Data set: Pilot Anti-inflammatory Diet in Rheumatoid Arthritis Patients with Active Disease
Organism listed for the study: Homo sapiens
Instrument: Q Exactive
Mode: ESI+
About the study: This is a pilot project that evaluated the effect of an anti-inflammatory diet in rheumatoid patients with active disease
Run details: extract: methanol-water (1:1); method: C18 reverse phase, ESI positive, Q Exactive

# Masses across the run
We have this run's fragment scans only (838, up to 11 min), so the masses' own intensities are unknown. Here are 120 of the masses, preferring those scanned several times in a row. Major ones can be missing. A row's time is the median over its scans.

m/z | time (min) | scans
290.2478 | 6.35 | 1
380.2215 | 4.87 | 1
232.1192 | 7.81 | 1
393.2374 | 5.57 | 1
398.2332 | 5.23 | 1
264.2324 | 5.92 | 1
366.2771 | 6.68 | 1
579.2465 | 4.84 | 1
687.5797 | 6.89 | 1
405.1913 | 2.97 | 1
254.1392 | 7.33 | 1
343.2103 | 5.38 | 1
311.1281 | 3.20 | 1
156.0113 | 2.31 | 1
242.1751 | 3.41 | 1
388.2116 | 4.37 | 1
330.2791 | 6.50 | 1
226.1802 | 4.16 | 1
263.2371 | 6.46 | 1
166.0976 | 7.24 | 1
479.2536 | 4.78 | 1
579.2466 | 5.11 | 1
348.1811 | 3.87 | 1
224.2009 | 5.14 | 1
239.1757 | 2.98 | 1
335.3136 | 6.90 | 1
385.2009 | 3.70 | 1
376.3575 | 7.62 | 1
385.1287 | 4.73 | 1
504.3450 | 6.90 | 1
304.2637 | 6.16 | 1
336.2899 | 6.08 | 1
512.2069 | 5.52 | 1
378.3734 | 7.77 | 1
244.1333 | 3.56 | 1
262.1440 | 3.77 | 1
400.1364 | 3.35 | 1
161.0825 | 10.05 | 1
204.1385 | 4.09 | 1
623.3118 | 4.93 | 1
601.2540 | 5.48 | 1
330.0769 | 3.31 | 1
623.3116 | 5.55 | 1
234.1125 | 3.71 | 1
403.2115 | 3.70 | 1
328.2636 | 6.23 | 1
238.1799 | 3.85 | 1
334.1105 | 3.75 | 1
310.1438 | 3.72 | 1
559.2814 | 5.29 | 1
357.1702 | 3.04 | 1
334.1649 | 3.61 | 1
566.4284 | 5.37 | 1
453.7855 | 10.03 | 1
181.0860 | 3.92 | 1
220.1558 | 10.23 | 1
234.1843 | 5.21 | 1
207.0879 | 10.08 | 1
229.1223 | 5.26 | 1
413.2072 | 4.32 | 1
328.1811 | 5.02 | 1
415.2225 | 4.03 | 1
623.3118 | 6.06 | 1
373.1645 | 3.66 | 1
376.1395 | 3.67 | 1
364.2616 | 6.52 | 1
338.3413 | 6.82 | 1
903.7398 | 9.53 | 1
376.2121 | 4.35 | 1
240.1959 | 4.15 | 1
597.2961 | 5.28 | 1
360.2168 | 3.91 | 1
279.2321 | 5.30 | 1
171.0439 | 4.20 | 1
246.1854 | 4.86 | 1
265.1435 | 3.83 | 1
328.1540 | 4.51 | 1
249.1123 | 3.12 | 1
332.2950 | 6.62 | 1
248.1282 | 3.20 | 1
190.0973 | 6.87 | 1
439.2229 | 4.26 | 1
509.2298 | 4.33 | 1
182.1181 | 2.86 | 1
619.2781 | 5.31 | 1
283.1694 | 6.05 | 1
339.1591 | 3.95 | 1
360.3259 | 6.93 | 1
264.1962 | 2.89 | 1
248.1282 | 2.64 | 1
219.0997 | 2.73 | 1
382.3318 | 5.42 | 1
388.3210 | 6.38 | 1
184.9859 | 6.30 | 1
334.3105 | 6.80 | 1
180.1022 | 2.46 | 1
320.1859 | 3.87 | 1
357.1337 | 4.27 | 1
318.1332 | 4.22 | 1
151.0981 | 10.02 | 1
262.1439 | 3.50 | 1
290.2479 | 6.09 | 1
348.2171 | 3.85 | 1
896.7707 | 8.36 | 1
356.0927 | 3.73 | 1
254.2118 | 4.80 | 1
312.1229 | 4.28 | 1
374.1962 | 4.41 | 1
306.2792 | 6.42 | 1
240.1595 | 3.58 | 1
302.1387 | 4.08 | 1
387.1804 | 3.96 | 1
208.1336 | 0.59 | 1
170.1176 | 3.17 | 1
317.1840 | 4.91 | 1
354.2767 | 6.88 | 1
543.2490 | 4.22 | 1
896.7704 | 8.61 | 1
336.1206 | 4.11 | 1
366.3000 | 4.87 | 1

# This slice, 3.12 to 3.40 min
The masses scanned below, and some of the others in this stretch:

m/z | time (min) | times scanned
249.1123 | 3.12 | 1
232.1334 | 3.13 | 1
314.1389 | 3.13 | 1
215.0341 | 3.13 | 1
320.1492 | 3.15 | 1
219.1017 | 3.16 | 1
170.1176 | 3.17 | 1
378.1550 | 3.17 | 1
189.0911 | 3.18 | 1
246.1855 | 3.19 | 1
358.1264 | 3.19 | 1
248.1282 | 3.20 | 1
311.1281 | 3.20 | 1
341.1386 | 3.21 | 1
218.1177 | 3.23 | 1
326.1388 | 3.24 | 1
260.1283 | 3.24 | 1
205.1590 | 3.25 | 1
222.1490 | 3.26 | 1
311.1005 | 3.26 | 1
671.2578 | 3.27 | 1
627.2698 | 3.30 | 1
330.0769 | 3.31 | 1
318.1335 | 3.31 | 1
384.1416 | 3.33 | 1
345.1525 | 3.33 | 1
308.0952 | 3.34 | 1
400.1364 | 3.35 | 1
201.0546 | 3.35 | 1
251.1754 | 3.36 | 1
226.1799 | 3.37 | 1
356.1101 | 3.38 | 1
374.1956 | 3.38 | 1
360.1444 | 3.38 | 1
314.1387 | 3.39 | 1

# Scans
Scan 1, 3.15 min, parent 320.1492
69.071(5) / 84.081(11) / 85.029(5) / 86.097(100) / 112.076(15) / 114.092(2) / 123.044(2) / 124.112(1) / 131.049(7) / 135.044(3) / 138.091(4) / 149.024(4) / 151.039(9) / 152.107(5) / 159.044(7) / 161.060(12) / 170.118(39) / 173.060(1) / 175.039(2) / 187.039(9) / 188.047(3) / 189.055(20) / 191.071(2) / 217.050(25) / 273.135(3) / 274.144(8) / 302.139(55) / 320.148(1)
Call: [M+H]+ of C17H21NO5; best candidate, uncertain: O=C(C=CC(O)C(O)c1ccc2c(c1)OCO2)N1CCCCC1. Class: Benzodioxoles.
Structure candidates for C17H21NO5 [M+H]+, most likely first: O=C(C=CC(O)C(O)c1ccc2c(c1)OCO2)N1CCCCC1: 0.54 | O=C(C(O)C(O)C=Cc1ccc2c(c1)OCO2)N1CCCCC1: 0.08 | not listed: 0.38
Peak formulas, by exact mass: 69.071 = C5H9+ | 84.081 = C5H10N+ | 85.029 = C4H5O2+ | 86.097 = C5H12N+ | 112.076 = C6H10NO+ | 131.049 = C9H7O+ | 138.091 = C8H12NO+ | 149.024 = C8H5O3+ | 151.039 = C8H7O3+ | 152.107 = C9H14NO+ | 159.044 = C10H7O2+ | 161.060 = C10H9O2+ | 170.118 = C9H16NO2+ | 187.039 = C11H7O3+ | 189.055 = C11H9O3+ | 217.050 = C12H9O4+ | 274.144 = C16H20NO3+ | 302.139 = C17H20NO4+ | 320.148 = precursor

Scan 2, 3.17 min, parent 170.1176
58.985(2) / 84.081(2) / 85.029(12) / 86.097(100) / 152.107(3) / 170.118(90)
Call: The ion is C9H16NO2+.
Peak formulas, by exact mass: 85.029 = C4H5O2+ | 86.097 = C5H12N+ | 170.118 = precursor

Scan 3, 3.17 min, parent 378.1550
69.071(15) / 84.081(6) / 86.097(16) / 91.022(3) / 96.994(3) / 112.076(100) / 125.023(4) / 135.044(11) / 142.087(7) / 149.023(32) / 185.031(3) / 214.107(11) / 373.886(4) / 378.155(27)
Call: Formula only (level 4): ion C19H24NO7+; adduct uncertain.
Peak formulas, by exact mass: 69.071 = C5H9+ | 125.023 = C6H5O3+ | 135.044 = C8H7O2+ | 149.023 = C8H5O3+ | 214.107 = C10H16NO4+ | 378.155 = precursor

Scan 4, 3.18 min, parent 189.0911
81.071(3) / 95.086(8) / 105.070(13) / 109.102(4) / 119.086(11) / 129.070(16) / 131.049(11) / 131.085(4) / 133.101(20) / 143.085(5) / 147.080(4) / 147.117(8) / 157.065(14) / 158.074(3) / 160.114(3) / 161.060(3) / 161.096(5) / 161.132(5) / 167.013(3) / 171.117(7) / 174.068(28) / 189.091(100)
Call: The ion is C12H13O2+. A better scan would help confirm this.
Peak formulas, by exact mass: 81.071 = C6H9+ | 105.070 = C8H9+ | 119.086 = C9H11+ | 129.070 = C10H9+ | 131.049 = C9H7O+ | 131.085 = C10H11+ | 133.101 = C10H13+ | 143.085 = C11H11+ | 157.065 = C11H9O+ | 158.074 = C11H10O+• | 161.060 = C10H9O2+ | 161.096 = C11H13O+ | 174.068 = C11H10O2+• | 189.091 = precursor

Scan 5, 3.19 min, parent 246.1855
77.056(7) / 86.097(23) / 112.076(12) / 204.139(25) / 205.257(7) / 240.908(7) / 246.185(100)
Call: Likely formula C16H23NO ([M+H]+, ion C16H24NO+).
Structure candidates, most likely first: 1-piperidin-1-yl-2-(4-propan-2-ylphenyl)ethanone, CC(C)c1ccc(CC(=O)N2CCCCC2)cc1 as [M+H]+: 0.19 | CCCN1CCC2c3c(cccc3OC)CC2C1 as [M+H]+: 0.05 | CC(C)[N+]1(C)CCC(C=O)(c2ccccc2)CC1 as [M]+: 0.05 | 1-methyl-4-phenyl-1-propylpiperidin-1-ium-4-carbaldehyde, CCC[N+]1(C)CCC(C=O)(c2ccccc2)CC1 as [M]+: 0.03 | not listed: 0.68
Peak formulas, by exact mass: 86.097 = C5H12N+ | 112.076 = C6H10NO+ | 204.139 = C13H18NO+ | 246.185 = precursor

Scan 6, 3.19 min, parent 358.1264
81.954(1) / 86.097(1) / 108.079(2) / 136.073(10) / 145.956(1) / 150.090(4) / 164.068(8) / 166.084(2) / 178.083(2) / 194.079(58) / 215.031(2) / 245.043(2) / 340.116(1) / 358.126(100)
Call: Likely formula C17H21NO6 ([M+Na]+, ion C17H21NNaO6+).
Peak formulas, by exact mass: 108.079 = C5H11NNa+ | 136.073 = C6H11NNaO+ | 150.090 = C7H13NNaO+ | 164.068 = C7H11NNaO2+ | 194.079 = C8H13NNaO3+ | 358.126 = precursor

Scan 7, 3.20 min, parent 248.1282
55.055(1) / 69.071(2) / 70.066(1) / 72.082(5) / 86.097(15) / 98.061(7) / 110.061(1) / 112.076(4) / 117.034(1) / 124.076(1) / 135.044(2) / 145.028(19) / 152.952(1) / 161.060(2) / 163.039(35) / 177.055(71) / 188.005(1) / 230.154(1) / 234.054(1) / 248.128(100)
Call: Likely formula C14H17NO3 ([M+H]+, ion C14H18NO3+).
Structure candidates for C14H17NO3 [M+H]+, most likely first: COc1cc(C=CC(=O)N2CCCC2)ccc1O: 0.21 | COc1ccc(C=CC(=O)N2CCCC2)cc1O: 0.06 | not listed: 0.73
Peak formulas, by exact mass: 72.082 = C4H10N+ | 86.097 = C5H12N+ | 98.061 = C5H8NO+ | 112.076 = C6H10NO+ | 145.028 = C9H5O2+ | 163.039 = C9H7O3+ | 177.055 = C10H9O3+ | 248.128 = precursor

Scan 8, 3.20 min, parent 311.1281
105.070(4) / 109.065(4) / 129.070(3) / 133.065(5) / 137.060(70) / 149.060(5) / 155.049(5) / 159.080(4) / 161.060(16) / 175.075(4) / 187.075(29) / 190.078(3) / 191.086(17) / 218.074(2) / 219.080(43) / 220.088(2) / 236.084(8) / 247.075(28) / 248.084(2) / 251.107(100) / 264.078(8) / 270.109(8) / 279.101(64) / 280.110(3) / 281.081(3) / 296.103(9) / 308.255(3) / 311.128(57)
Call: The ion is C19H19O4+.
Peak formulas, by exact mass: 105.070 = C8H9+ | 109.065 = C7H9O+ | 133.065 = C9H9O+ | 137.060 = C8H9O2+ | 149.060 = C9H9O2+ | 155.049 = C11H7O+ | 161.060 = C10H9O2+ | 175.075 = C11H11O2+ | 187.075 = C12H11O2+ | 191.086 = C15H11+ | 219.080 = C16H11O+ | 247.075 = C17H11O2+ | 251.107 = C17H15O2+ | 279.101 = C18H15O3+ | 311.128 = precursor

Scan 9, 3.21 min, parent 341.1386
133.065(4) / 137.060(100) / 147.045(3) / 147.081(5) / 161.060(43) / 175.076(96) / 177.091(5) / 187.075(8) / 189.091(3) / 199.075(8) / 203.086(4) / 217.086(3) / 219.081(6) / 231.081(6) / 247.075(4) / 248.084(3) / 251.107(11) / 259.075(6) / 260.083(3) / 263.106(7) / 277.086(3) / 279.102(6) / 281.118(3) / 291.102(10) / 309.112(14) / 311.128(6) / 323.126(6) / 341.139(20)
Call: The ion is C20H21O5+.
Peak formulas, by exact mass: 133.065 = C9H9O+ | 137.060 = C8H9O2+ | 147.081 = C10H11O+ | 161.060 = C10H9O2+ | 175.076 = C11H11O2+ | 177.091 = C11H13O2+ | 187.075 = C12H11O2+ | 199.075 = C13H11O2+ | 219.081 = C16H11O+ | 231.081 = C17H11O+ | 251.107 = C17H15O2+ | 259.075 = C18H11O2+ | 263.106 = C18H15O2+ | 279.102 = C18H15O3+ | 291.102 = C19H15O3+ | 309.112 = C19H17O4+ | 311.128 = C19H19O4+ | 341.139 = precursor

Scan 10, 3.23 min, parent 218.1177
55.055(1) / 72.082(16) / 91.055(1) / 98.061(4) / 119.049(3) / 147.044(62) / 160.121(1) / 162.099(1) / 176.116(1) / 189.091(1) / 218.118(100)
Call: Likely formula C13H15NO2 ([M+H]+, ion C13H16NO2+).
Structure candidates for C13H15NO2 [M+H]+, most likely first: 3-(4-hydroxyphenyl)-1-pyrrolidin-1-ylprop-2-en-1-one, O=C(C=Cc1ccc(O)cc1)N1CCCC1: 0.12 | not listed: 0.88
Peak formulas, by exact mass: 72.082 = C4H10N+ | 98.061 = C5H8NO+ | 119.049 = C8H7O+ | 147.044 = C9H7O2+ | 218.118 = precursor

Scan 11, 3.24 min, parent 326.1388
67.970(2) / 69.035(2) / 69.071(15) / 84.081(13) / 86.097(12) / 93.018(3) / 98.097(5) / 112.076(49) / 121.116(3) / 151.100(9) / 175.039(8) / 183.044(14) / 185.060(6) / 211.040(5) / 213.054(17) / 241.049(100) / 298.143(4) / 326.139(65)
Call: The ion is C19H20NO4+.
Peak formulas, by exact mass: 69.071 = C5H9+ | 84.081 = C5H10N+ | 86.097 = C5H12N+ | 98.097 = C6H12N+ | 112.076 = C6H10NO+ | 175.039 = C10H7O3+ | 183.044 = C12H7O2+ | 185.060 = C12H9O2+ | 211.040 = C13H7O3+ | 213.054 = C13H9O3+ | 241.049 = C14H9O4+ | 326.139 = precursor

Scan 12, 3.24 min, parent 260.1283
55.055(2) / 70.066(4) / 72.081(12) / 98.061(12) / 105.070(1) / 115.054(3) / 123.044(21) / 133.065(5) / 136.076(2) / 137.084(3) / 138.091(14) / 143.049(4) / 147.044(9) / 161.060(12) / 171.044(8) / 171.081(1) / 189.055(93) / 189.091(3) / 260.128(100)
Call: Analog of Piperyline (O=C(C=CC=Cc1ccc2c(c1)OCO2)N1CCCC1); mass difference -12.0000, -C. So [M+H]+ of C15H17NO3. Treat the relationship as a lead only.
Peak formulas, by exact mass: 98.061 = C5H8NO+ | 105.070 = C8H9+ | 115.054 = C9H7+ | 123.044 = C7H7O2+ | 133.065 = C9H9O+ | 136.076 = C8H10NO+ | 143.049 = C10H7O+ | 147.044 = C9H7O2+ | 161.060 = C10H9O2+ | 171.044 = C11H7O2+ | 189.055 = C11H9O3+ | 260.128 = precursor

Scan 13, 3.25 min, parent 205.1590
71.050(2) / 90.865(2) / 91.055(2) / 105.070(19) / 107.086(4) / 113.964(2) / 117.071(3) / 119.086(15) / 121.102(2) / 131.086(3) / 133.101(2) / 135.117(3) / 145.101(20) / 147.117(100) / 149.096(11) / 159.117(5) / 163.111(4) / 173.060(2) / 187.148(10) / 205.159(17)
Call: The ion is C14H21O+.
Peak formulas, by exact mass: 105.070 = C8H9+ | 107.086 = C8H11+ | 119.086 = C9H11+ | 145.101 = C11H13+ | 147.117 = C11H15+ | 149.096 = C10H13O+ | 159.117 = C12H15+ | 187.148 = C14H19+ | 205.159 = precursor

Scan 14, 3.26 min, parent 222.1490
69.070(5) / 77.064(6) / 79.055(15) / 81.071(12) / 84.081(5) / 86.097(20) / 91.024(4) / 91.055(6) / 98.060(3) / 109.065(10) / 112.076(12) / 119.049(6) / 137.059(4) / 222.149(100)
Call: The ion is C13H20NO2+.
Peak formulas, by exact mass: 69.070 = C5H9+ | 79.055 = C6H7+ | 81.071 = C6H9+ | 84.081 = C5H10N+ | 86.097 = C5H12N+ | 91.055 = C7H7+ | 98.060 = C5H8NO+ | 109.065 = C7H9O+ | 112.076 = C6H10NO+ | 119.049 = C8H7O+ | 137.059 = C8H9O2+ | 222.149 = precursor

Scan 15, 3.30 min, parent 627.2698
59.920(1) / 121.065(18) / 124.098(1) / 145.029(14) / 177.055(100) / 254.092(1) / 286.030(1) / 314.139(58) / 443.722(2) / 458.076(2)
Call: The ion is C36H39N2O8+. Class: Phenols.
Peak formulas, by exact mass: 121.065 = C8H9O+ | 145.029 = C9H5O2+ | 177.055 = C10H9O3+ | 314.139 = C18H20NO4+

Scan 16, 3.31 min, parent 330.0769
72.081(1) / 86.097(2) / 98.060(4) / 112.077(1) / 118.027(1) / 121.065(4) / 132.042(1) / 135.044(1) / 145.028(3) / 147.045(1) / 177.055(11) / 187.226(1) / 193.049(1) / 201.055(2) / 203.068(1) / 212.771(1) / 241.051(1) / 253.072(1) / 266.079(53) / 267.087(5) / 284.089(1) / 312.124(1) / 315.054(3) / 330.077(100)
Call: Small ions: 121.065 C8H9O+, 98.060 C5H8NO+. Tentative formulas, best first: C15H17NNaO4S+ 0.10.

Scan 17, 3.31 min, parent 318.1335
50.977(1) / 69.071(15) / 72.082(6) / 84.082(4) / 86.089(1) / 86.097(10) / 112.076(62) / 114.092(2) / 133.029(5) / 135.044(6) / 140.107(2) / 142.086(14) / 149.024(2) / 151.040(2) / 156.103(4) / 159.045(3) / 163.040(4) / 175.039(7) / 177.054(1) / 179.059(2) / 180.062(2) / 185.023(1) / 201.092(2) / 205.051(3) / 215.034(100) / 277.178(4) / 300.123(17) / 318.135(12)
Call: Likely formula C17H19NO5 ([M+H]+, ion C17H20NO5+).
Structure candidates for C17H19NO5 [M+H]+, most likely first: O=C(C1OC1C1OC1c1ccc2c(c1)OCO2)N1CCCCC1 (in silico): 0.20 | O=C(C=CC(O)C(=O)N1CCCCC1)c1ccc2c(c1)OCO2: 0.05 | not listed: 0.75
Peak formulas, by exact mass: 69.071 = C5H9+ | 72.082 = C4H10N+ | 84.082 = C5H10N+ | 86.097 = C5H12N+ | 112.076 = C6H10NO+ | 133.029 = C8H5O2+ | 135.044 = C8H7O2+ | 142.086 = C7H12NO2+ | 156.103 = C8H14NO2+ | 163.040 = C9H7O3+ | 175.039 = C10H7O3+ | 215.034 = C12H7O4+ | 300.123 = C17H18NO4+ | 318.135 = precursor

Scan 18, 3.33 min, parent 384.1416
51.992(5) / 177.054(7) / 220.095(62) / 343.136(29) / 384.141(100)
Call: [M+Na]+ of C19H23NO6; best candidate, uncertain: COc1c2c(cc3c1C(CC(=O)C1(C)CCOC1=O)N(C)CC3)OCO2.
Structure candidates for C19H23NO6 [M+Na]+, most likely first: COc1c2c(cc3c1C(CC(=O)C1(C)CCOC1=O)N(C)CC3)OCO2: 0.55 | not listed: 0.45
Peak formulas, by exact mass: 177.054 = C10H9O3+ | 220.095 = C10H15NNaO3+ | 384.141 = precursor

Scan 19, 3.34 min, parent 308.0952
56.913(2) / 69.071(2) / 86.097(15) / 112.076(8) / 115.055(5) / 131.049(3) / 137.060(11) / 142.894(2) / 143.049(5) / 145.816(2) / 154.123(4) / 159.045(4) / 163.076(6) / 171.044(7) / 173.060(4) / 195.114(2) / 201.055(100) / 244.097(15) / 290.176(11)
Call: Tentative formulas, best first: C15H18NO4S+ 0.90. The first would be C15H17NO4S as [M+H]+. If C15H18NO4S+: assigned ions: 244.097 C14H14NO3+, 201.055 C12H9O3+, 171.044 C11H7O2+, 163.076 C10H11O2+, 159.045 C10H7O2+, 143.049 C10H7O+, 137.060 C8H9O2+, 115.055 C9H7+, 112.076 C6H10NO+, 86.097 C5H12N+.

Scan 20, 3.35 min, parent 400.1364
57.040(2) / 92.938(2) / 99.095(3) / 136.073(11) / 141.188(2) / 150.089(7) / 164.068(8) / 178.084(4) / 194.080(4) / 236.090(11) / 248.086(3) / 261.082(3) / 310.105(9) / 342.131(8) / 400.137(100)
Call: Tentative formulas, best first: C14H27NO10P+ 0.40; C19H23NNaO7+ 0.32.

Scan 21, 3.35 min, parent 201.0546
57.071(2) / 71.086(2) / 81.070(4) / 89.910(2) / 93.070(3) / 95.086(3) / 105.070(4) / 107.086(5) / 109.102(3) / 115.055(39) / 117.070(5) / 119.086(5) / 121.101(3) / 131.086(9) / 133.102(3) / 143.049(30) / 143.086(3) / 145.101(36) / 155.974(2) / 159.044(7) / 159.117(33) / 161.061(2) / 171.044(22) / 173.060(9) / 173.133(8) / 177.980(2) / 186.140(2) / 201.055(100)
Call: Likely Piperic Acid, O=C(O)C=CC=Cc1ccc2c(c1)OCO2 or a close isomer (C12H10O4, [M+H-H2O]+). Class: Benzodioxoles.
Structure candidates for C12H10O4 [M+H-H2O]+, most likely first: Piperic Acid, O=C(O)C=CC=Cc1ccc2c(c1)OCO2: 0.42 | not listed: 0.58
Peak formulas, by exact mass: 115.055 = C9H7+ | 117.070 = C9H9+ | 143.049 = C10H7O+ | 159.044 = C10H7O2+ | 171.044 = C11H7O2+ | 173.060 = C11H9O2+ | 201.055 = precursor

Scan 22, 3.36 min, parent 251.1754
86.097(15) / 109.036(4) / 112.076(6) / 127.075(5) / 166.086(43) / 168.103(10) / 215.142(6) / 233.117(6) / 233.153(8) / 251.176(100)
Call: Ion formula probably C14H23N2O2+.
Peak formulas, by exact mass: 86.097 = C5H12N+ | 112.076 = C6H10NO+ | 127.075 = C7H11O2+ | 166.086 = C9H12NO2+ | 168.103 = C9H14NO2+ | 251.176 = precursor

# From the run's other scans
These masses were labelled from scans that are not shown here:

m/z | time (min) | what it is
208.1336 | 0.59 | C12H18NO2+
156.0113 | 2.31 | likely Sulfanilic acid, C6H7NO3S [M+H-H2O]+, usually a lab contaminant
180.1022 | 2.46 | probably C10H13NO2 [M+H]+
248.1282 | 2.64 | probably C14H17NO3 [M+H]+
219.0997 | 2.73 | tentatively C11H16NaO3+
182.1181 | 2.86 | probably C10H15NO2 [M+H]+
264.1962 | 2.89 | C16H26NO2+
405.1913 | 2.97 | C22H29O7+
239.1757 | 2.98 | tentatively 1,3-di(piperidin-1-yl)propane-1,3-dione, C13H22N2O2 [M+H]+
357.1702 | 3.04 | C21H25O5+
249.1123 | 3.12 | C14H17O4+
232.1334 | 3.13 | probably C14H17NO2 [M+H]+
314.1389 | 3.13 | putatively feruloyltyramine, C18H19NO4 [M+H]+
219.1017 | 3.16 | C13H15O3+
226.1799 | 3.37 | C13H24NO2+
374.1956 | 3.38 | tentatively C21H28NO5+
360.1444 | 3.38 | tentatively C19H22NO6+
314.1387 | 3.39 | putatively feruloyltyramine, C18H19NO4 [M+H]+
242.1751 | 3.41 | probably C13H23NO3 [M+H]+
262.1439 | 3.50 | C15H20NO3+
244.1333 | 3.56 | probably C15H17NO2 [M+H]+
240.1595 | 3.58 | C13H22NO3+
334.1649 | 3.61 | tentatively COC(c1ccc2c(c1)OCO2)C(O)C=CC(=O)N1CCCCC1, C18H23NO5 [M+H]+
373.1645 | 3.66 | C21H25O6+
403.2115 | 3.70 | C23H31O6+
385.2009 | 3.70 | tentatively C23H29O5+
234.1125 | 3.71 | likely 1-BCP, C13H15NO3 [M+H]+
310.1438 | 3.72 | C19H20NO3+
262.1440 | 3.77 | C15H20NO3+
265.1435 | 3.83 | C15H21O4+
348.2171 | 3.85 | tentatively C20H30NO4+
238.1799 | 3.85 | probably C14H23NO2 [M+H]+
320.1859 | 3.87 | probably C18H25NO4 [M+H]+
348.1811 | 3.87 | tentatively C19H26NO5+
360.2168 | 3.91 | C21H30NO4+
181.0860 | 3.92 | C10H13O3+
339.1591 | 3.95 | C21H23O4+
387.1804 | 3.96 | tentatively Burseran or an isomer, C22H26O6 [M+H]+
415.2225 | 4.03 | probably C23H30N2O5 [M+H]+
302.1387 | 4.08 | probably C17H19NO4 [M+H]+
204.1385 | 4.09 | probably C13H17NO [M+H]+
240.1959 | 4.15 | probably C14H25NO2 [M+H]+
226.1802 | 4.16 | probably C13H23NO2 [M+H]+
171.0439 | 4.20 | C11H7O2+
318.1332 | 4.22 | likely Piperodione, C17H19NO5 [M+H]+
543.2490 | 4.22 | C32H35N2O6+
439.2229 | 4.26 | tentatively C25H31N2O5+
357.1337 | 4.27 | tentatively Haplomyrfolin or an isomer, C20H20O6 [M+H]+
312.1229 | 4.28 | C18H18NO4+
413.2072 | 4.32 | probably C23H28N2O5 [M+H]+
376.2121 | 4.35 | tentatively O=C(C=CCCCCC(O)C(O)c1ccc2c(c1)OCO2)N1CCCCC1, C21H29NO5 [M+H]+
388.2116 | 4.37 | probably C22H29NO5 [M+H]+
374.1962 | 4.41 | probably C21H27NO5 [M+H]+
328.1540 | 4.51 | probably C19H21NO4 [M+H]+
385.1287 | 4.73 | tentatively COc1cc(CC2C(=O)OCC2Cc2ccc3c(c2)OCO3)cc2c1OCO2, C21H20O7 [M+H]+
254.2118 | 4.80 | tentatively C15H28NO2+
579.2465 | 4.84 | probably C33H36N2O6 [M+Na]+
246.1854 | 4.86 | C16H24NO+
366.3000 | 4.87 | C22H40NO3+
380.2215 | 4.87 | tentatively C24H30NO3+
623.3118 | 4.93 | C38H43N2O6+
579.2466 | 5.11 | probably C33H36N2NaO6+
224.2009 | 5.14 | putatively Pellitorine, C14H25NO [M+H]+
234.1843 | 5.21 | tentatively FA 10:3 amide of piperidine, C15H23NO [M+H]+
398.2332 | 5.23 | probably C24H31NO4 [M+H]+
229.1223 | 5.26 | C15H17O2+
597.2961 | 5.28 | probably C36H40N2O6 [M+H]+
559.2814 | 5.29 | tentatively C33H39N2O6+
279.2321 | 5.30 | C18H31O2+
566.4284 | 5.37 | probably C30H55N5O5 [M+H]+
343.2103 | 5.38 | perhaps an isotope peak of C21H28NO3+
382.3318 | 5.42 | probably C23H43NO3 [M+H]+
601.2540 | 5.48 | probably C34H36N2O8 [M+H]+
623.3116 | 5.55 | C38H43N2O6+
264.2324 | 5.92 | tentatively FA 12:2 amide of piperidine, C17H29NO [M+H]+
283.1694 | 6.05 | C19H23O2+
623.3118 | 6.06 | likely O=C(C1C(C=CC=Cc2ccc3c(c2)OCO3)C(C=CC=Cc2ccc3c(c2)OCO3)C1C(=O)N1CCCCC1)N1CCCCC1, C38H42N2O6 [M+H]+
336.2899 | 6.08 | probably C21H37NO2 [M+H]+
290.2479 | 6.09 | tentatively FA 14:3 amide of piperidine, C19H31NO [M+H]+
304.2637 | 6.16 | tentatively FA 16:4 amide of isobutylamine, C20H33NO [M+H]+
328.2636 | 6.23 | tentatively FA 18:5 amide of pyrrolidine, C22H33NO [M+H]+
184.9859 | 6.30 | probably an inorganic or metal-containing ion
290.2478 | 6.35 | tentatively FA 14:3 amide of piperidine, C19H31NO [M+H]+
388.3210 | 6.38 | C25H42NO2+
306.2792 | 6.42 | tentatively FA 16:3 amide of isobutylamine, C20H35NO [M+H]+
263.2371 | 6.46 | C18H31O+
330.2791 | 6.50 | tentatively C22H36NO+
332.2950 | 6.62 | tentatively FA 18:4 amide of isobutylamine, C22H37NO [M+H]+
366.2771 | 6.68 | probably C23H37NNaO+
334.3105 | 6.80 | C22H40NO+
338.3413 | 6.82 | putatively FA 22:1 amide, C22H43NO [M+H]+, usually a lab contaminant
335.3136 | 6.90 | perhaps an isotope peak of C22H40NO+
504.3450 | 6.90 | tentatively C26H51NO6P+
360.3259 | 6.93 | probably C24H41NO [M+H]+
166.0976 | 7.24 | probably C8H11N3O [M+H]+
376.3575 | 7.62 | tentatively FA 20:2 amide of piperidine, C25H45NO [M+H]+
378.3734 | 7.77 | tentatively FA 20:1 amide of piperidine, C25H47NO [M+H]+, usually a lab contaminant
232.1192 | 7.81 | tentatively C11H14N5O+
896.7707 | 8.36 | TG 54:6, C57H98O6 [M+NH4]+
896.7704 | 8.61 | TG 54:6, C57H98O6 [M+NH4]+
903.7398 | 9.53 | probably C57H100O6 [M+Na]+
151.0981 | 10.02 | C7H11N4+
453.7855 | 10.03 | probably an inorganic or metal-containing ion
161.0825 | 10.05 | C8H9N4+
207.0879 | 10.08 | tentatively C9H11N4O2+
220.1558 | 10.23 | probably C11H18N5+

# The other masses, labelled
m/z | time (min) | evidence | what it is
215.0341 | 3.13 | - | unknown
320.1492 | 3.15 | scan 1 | tentatively O=C(C=CC(O)C(O)c1ccc2c(c1)OCO2)N1CCCCC1, C17H21NO5 [M+H]+
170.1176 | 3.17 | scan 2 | C9H16NO2+
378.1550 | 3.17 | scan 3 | C19H24NO7+
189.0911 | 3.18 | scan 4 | probably C12H13O2+
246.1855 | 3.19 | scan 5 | probably C16H23NO [M+H]+
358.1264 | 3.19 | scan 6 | probably C17H21NO6 [M+Na]+
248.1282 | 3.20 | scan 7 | probably C14H17NO3 [M+H]+
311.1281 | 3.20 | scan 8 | C19H19O4+
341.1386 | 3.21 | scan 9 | C20H21O5+
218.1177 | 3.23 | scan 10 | probably C13H15NO2 [M+H]+
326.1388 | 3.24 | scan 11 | C19H20NO4+
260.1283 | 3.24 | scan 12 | probably C15H17NO3 [M+H]+
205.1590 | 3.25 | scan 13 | C14H21O+
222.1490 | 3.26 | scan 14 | C13H20NO2+
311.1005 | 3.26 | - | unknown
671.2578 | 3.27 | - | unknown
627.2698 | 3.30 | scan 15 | C36H39N2O8+
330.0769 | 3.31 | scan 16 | unknown
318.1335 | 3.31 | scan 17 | probably C17H19NO5 [M+H]+
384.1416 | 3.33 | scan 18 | tentatively COc1c2c(cc3c1C(CC(=O)C1(C)CCOC1=O)N(C)CC3)OCO2, C19H23NO6 [M+Na]+
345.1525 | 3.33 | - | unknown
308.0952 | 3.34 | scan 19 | unknown
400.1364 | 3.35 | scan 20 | unknown
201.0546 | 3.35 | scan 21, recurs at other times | likely Piperic Acid or an isomer, C12H10O4 [M+H-H2O]+ (perhaps background, or a peak's tail)
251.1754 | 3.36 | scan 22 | tentatively C14H23N2O2+
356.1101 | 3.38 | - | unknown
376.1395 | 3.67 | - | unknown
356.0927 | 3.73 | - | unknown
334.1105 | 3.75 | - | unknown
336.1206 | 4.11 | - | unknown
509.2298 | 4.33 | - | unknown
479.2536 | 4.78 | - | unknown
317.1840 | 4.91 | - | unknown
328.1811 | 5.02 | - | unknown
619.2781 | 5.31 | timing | probably [M+Na]+ of the molecule that gives 597.2961 (C36H40N2O6)
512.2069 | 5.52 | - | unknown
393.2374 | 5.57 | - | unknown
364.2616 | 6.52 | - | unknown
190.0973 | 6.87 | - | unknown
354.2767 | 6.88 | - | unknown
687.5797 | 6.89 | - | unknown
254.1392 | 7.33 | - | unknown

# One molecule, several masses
- At 5.28 min, 2 masses probably come from one molecule, C36H40N2O6: 597.2961 [M+H]+ and 619.2781 [M+Na]+.